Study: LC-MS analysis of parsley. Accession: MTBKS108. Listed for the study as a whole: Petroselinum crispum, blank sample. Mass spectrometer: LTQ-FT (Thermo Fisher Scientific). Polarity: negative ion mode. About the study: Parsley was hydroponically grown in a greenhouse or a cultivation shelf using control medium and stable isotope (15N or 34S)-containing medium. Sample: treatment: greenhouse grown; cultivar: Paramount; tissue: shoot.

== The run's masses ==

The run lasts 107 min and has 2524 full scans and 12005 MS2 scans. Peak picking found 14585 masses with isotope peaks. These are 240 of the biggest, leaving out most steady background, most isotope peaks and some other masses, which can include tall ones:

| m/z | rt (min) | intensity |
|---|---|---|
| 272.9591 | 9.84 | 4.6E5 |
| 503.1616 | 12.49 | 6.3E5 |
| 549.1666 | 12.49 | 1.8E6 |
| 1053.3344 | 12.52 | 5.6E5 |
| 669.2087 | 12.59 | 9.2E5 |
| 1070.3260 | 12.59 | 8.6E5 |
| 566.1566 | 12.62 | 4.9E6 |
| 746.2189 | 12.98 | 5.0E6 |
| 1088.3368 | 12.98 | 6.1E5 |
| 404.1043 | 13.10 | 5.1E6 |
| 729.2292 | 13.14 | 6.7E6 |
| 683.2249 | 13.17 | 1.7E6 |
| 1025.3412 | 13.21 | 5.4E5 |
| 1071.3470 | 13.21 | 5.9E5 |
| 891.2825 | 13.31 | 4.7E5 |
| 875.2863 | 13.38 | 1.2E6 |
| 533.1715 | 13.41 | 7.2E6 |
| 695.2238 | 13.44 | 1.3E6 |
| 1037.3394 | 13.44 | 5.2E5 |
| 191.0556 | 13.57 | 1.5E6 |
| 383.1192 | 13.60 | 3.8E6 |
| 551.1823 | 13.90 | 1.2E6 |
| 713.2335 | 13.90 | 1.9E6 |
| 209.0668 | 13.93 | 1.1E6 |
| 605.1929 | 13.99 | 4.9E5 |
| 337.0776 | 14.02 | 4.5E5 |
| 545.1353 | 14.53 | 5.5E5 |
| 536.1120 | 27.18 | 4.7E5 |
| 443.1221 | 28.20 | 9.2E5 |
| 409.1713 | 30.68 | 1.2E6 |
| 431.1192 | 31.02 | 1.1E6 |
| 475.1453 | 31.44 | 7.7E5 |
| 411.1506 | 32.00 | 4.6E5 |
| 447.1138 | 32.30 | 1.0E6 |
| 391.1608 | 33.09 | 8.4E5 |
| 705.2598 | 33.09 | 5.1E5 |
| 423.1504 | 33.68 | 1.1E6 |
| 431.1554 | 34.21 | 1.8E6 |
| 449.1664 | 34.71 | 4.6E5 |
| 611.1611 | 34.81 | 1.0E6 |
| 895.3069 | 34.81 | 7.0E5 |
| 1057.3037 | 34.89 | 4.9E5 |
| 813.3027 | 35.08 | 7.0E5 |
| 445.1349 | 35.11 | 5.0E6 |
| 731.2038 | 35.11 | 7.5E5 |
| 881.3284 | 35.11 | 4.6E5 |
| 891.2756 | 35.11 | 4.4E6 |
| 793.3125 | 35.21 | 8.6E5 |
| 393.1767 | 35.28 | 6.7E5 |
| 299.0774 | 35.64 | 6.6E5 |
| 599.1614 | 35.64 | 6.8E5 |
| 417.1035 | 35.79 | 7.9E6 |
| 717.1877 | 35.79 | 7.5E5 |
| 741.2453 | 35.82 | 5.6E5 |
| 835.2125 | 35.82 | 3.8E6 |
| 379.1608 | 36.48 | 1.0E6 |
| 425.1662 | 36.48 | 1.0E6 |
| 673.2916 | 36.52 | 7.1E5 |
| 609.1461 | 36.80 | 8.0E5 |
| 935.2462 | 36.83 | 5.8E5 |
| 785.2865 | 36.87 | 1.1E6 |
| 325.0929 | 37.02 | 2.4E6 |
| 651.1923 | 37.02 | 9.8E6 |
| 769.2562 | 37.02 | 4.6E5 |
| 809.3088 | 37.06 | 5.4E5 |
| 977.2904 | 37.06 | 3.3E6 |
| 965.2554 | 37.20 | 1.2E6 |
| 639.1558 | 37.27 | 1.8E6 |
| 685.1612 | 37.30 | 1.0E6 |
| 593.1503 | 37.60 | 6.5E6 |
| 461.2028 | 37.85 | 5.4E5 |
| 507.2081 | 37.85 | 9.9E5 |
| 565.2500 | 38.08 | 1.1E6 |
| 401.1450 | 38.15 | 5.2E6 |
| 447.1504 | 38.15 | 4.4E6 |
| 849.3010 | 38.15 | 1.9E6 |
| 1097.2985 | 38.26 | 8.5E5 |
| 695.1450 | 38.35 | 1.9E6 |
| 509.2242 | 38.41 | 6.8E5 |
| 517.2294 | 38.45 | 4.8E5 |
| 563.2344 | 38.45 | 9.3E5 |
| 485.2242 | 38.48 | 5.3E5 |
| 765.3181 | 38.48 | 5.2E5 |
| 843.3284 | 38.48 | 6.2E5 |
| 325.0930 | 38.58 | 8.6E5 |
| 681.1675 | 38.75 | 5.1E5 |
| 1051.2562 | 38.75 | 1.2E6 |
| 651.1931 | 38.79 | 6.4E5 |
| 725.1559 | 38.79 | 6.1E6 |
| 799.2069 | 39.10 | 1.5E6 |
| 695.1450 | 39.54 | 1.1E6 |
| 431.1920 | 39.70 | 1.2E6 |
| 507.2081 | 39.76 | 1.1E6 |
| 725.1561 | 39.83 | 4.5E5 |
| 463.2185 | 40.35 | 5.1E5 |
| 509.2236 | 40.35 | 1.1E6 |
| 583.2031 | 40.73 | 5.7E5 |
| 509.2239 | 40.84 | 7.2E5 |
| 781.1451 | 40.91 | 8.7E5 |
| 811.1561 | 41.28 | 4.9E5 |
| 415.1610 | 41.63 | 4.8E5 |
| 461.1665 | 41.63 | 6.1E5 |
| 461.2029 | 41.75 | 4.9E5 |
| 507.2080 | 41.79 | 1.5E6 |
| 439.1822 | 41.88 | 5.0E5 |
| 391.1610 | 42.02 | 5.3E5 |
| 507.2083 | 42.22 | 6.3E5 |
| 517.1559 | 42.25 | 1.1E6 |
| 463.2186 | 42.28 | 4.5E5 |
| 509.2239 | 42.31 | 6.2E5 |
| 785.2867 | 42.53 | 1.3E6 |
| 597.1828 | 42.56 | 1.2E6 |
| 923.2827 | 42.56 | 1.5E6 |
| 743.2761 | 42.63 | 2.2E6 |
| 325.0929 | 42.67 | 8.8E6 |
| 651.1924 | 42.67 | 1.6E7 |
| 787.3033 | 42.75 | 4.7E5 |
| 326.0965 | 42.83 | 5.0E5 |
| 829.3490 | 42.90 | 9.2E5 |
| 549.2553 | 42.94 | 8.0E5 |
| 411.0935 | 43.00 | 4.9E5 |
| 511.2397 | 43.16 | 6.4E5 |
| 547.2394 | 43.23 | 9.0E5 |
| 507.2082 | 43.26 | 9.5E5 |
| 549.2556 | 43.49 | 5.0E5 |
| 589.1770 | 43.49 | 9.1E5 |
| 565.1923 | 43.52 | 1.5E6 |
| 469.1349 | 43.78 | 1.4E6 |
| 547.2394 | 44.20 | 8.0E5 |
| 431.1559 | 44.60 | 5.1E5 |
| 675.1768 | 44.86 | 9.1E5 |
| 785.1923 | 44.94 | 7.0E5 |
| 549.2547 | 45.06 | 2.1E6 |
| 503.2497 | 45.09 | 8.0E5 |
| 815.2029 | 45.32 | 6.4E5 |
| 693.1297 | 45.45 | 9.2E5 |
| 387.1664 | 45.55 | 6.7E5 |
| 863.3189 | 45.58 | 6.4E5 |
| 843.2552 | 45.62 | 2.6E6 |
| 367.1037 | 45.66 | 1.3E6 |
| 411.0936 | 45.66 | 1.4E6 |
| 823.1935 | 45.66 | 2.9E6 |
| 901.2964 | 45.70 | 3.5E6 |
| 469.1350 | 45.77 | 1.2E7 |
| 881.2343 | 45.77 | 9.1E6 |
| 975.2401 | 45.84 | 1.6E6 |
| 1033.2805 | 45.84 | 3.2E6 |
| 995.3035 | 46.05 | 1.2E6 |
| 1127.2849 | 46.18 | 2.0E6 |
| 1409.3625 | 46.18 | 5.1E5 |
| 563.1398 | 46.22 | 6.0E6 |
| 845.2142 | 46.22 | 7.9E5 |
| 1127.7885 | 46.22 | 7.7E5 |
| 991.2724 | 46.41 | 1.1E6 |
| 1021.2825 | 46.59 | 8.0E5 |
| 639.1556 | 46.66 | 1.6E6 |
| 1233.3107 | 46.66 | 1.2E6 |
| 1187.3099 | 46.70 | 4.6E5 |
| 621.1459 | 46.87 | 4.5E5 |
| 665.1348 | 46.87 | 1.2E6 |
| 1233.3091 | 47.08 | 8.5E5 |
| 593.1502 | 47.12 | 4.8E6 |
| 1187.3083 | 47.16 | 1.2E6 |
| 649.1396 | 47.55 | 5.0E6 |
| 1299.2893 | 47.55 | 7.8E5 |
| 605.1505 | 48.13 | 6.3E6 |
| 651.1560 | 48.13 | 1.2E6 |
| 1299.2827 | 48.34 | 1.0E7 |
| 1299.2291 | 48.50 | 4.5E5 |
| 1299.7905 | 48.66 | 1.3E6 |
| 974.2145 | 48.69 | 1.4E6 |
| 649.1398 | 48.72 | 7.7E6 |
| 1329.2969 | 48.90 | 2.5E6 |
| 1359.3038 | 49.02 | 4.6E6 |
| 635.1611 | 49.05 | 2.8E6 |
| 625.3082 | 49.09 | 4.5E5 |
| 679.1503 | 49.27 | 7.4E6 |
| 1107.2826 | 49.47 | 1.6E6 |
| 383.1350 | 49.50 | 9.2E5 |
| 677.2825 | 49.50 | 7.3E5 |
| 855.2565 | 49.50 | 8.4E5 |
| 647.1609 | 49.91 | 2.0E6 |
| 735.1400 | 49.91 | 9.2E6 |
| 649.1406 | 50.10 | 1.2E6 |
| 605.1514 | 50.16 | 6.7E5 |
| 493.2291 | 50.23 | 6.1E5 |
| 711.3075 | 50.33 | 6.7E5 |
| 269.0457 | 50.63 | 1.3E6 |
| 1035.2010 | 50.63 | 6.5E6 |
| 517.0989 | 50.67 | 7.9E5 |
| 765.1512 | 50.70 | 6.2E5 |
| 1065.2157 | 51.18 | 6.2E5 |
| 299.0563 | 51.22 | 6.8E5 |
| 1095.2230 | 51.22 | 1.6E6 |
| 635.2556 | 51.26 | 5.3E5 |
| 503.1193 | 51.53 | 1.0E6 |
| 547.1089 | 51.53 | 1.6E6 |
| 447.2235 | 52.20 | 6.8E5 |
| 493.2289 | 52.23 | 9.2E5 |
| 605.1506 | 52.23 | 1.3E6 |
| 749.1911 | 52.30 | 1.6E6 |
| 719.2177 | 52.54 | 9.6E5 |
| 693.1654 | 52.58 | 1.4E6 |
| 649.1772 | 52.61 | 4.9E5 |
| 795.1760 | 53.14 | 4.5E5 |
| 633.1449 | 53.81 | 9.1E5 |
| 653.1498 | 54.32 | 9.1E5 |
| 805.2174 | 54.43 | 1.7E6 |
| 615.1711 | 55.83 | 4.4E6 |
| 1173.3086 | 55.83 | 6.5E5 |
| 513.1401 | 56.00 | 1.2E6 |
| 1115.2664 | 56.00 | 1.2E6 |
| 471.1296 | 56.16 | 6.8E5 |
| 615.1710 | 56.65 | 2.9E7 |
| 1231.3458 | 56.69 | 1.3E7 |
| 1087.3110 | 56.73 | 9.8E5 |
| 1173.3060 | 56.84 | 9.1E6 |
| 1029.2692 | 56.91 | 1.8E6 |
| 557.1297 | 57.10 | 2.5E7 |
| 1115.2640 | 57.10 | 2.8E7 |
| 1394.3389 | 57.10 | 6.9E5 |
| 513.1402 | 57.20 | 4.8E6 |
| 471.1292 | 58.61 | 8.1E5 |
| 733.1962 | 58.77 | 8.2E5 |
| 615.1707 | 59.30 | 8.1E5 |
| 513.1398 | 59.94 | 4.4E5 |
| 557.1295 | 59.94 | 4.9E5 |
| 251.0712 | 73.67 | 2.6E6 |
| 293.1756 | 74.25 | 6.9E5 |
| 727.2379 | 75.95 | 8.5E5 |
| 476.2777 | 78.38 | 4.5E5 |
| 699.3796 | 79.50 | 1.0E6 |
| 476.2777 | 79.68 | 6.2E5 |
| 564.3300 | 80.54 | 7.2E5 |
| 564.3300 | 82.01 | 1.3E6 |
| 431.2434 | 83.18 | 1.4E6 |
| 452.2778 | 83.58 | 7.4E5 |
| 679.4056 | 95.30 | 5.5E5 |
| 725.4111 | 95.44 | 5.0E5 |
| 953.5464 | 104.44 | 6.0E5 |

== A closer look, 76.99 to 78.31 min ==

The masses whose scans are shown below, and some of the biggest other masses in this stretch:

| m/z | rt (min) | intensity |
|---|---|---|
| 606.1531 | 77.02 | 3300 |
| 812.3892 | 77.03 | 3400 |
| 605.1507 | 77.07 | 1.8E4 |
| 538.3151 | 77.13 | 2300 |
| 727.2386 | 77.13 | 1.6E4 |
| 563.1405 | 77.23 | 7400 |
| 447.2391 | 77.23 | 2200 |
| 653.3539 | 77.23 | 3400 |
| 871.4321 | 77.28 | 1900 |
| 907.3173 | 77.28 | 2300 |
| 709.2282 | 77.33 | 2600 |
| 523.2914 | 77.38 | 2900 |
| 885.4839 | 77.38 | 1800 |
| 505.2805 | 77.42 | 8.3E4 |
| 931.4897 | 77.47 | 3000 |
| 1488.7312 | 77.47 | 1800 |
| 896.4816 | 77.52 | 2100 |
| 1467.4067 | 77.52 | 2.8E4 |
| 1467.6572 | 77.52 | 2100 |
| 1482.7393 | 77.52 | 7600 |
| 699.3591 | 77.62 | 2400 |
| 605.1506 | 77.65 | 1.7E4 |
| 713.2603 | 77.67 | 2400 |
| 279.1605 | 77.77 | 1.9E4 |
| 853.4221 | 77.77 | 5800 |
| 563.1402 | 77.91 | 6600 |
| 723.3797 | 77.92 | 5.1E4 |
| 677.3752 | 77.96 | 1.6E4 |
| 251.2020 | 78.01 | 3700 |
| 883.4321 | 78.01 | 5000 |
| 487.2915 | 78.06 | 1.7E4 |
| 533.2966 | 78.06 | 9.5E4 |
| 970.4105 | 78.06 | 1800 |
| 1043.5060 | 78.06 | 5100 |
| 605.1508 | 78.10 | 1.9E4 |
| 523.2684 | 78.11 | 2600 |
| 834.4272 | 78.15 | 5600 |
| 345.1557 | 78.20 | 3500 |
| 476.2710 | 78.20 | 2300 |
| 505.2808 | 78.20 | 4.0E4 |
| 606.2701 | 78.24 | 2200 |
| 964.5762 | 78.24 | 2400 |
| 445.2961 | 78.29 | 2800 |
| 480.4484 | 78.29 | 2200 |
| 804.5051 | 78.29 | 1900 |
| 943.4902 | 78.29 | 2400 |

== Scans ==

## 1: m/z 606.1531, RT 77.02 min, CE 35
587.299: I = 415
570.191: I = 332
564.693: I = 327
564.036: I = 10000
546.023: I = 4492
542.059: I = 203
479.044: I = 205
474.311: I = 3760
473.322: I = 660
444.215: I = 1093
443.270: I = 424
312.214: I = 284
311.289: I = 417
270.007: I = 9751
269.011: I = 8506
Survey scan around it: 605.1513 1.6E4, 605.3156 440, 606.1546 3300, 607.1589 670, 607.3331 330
Tentative composition C28H29O15-. The selected precursor is its M+1 isotope peak.

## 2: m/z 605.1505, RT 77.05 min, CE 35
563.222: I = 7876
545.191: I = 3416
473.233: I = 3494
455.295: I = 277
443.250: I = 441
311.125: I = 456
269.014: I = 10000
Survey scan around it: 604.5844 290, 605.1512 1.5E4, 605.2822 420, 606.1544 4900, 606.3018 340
Tentative composition C28H29O15-. A better scan would help confirm this. Much of the strong signal is not assigned to this ion.

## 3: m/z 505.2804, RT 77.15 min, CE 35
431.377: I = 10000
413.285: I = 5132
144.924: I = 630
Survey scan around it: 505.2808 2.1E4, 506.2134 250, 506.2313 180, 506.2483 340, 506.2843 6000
Tentative composition C28H41O8-. A better scan would help confirm this. Much of the strong signal is not assigned to this ion.

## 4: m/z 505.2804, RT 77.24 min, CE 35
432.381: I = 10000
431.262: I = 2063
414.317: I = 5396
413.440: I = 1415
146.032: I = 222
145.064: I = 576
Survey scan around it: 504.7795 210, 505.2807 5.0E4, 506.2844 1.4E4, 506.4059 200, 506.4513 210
Tentative composition C28H41O8-. A better scan would help confirm this. Much of the strong signal is not assigned to this ion.

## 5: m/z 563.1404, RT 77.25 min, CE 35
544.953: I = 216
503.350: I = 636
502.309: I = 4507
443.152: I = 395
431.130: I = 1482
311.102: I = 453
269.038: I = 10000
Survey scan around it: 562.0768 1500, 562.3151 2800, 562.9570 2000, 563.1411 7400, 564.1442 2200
The ion is C26H27O14-. A better scan would help confirm this.

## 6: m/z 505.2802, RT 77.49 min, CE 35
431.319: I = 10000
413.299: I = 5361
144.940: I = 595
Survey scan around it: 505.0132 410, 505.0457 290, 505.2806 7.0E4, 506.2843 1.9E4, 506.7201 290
Tentative composition C28H41O8-. A better scan would help confirm this. Much of the strong signal is not assigned to this ion.

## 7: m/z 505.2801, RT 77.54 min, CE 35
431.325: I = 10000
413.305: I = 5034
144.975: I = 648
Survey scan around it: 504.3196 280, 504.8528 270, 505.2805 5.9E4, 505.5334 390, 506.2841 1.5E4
Tentative composition C28H41O8-. A better scan would help confirm this. Much of the strong signal is not assigned to this ion.

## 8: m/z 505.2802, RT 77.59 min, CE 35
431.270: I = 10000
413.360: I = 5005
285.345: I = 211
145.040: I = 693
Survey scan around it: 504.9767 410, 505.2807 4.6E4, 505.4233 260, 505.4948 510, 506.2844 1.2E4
Tentative composition C28H41O8-. A better scan would help confirm this. Much of the strong signal is not assigned to this ion.

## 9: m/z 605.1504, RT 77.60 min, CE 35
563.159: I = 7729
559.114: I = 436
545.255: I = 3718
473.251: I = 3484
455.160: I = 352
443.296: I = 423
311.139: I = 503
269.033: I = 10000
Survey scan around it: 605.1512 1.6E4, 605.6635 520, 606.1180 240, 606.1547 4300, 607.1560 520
The ion is C28H29O15-. A better scan would help confirm this. Much of the strong signal is not assigned to this ion.

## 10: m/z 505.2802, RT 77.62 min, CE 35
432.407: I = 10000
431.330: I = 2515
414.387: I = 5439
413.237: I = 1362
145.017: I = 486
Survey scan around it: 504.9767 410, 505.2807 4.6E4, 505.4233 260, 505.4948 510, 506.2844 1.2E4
Tentative composition C28H41O8-. A better scan would help confirm this. Much of the strong signal is not assigned to this ion.

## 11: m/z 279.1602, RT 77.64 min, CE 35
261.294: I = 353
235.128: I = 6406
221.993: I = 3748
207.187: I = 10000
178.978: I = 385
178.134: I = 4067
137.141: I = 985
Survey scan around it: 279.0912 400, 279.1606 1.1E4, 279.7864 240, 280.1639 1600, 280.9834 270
Tentative composition C16H23O4-. Much of the strong signal is not assigned to this ion.

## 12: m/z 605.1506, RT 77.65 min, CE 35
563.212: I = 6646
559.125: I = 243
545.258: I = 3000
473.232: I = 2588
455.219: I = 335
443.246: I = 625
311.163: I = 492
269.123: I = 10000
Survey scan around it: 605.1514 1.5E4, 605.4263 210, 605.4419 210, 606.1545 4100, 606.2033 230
Tentative composition C28H29O15-. A better scan would help confirm this. Much of the strong signal is not assigned to this ion.

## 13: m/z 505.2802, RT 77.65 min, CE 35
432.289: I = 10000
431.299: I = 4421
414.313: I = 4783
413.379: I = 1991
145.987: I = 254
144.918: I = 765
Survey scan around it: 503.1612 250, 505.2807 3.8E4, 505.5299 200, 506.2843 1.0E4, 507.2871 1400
Tentative composition C28H41O8-. Much of the strong signal is not assigned to this ion.

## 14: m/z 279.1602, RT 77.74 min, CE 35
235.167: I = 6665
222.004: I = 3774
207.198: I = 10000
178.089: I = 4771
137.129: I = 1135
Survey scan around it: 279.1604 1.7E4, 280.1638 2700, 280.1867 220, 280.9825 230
Tentative composition C16H23O4-. Much of the strong signal is not assigned to this ion.

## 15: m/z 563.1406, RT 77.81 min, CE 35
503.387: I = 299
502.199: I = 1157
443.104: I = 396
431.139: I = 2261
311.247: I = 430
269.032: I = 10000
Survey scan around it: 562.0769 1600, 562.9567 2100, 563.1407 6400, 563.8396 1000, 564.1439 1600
The ion is C26H27O14-. A better scan would help confirm this.

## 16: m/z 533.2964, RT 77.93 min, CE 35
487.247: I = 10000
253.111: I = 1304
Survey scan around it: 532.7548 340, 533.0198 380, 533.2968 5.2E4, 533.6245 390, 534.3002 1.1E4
Tentative composition C26H45O11-. Another ion of the same compound would help confirm this. Much of the strong signal is not assigned to this ion.

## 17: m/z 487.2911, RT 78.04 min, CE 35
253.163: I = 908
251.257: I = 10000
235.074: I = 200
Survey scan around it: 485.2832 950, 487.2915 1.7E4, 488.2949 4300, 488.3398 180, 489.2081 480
Appears at about the same time as scan 16, and together they fit one molecule, C25H44O9, as [M+HCOO]- there and [M-H]- here. The ion is then C25H43O9-.

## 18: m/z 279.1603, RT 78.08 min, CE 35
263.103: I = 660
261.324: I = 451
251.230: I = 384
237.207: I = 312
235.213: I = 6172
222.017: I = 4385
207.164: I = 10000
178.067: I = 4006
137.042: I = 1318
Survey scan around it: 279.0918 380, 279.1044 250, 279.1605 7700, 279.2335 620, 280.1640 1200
Tentative composition C16H23O4-. A better scan would help confirm this. Much of the strong signal is not assigned to this ion.

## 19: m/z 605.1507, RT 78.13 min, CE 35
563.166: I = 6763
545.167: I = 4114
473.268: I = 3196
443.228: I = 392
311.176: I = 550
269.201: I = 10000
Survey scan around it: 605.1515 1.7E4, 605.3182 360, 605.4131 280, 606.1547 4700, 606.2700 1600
Tentative composition C28H29O15-. A better scan would help confirm this. Much of the strong signal is not assigned to this ion.

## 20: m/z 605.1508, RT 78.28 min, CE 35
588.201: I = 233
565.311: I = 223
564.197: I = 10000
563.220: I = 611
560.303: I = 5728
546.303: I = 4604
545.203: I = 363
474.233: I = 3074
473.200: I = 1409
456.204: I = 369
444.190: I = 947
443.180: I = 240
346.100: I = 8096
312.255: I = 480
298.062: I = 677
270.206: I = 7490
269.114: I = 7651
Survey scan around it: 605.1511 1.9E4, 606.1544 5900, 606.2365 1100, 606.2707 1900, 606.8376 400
Tentative composition C28H29O15-. A better scan would help confirm this. Much of the strong signal is not assigned to this ion.

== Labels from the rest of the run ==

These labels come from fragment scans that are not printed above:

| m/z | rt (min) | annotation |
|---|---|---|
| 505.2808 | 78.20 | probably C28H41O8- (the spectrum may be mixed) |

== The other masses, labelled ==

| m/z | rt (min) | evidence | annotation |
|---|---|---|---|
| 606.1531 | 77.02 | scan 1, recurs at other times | perhaps an isotope peak of C28H29O15- (perhaps background, or a peak's tail) |
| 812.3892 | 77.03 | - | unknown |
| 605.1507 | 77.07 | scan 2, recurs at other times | tentatively C28H29O15- (the spectrum may be mixed) (perhaps background, or a peak's tail) |
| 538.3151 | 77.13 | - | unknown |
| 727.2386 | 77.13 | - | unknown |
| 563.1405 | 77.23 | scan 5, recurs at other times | probably C26H27O14- (perhaps background, or a peak's tail) |
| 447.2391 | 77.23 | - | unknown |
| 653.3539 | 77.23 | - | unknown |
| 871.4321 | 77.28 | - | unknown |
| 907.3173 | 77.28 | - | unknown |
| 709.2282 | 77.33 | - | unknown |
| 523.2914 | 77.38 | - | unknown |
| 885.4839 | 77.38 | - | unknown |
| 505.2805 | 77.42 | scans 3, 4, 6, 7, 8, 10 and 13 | tentatively C28H41O8- (the spectrum may be mixed) |
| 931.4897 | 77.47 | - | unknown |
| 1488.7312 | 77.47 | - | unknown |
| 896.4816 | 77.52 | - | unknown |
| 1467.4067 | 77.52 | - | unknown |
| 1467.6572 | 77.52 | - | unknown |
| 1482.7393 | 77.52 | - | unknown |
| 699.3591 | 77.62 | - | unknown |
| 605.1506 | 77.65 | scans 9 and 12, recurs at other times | probably C28H29O15- (the spectrum may be mixed) (perhaps background, or a peak's tail) |
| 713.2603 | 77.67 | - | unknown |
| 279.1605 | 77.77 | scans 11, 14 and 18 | tentatively C16H23O4- (the spectrum may be mixed) |
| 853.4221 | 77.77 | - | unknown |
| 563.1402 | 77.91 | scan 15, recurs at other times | probably C26H27O14- (perhaps background, or a peak's tail) |
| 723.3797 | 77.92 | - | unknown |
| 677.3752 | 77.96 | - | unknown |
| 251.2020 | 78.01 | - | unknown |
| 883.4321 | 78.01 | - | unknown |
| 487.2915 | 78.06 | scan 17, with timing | probably [M-H]- of the molecule that gives 533.2966 (tentatively C25H44O9) |
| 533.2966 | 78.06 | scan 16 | tentatively C26H45O11- (the spectrum may be mixed), which with 487.2915 and 523.2684 fits [M+HCOO]- of C25H44O9 |
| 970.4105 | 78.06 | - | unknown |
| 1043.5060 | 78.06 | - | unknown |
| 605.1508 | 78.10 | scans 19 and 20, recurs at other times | tentatively C28H29O15- (the spectrum may be mixed) (perhaps background, or a peak's tail) |
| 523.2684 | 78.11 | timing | probably [M+Cl]- of the molecule that gives 533.2966 (tentatively C25H44O9) |
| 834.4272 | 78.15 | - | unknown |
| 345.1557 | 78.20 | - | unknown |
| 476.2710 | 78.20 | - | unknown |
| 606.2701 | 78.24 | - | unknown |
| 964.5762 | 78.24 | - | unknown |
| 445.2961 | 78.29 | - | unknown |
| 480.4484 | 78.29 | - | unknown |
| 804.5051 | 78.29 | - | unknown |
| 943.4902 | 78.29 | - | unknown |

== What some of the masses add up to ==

- At 78.06 min, 3 masses probably come from one molecule, C25H44O9: 533.2966 [M+HCOO]-, 487.2915 [M-H]- and 523.2684 [M+Cl]-.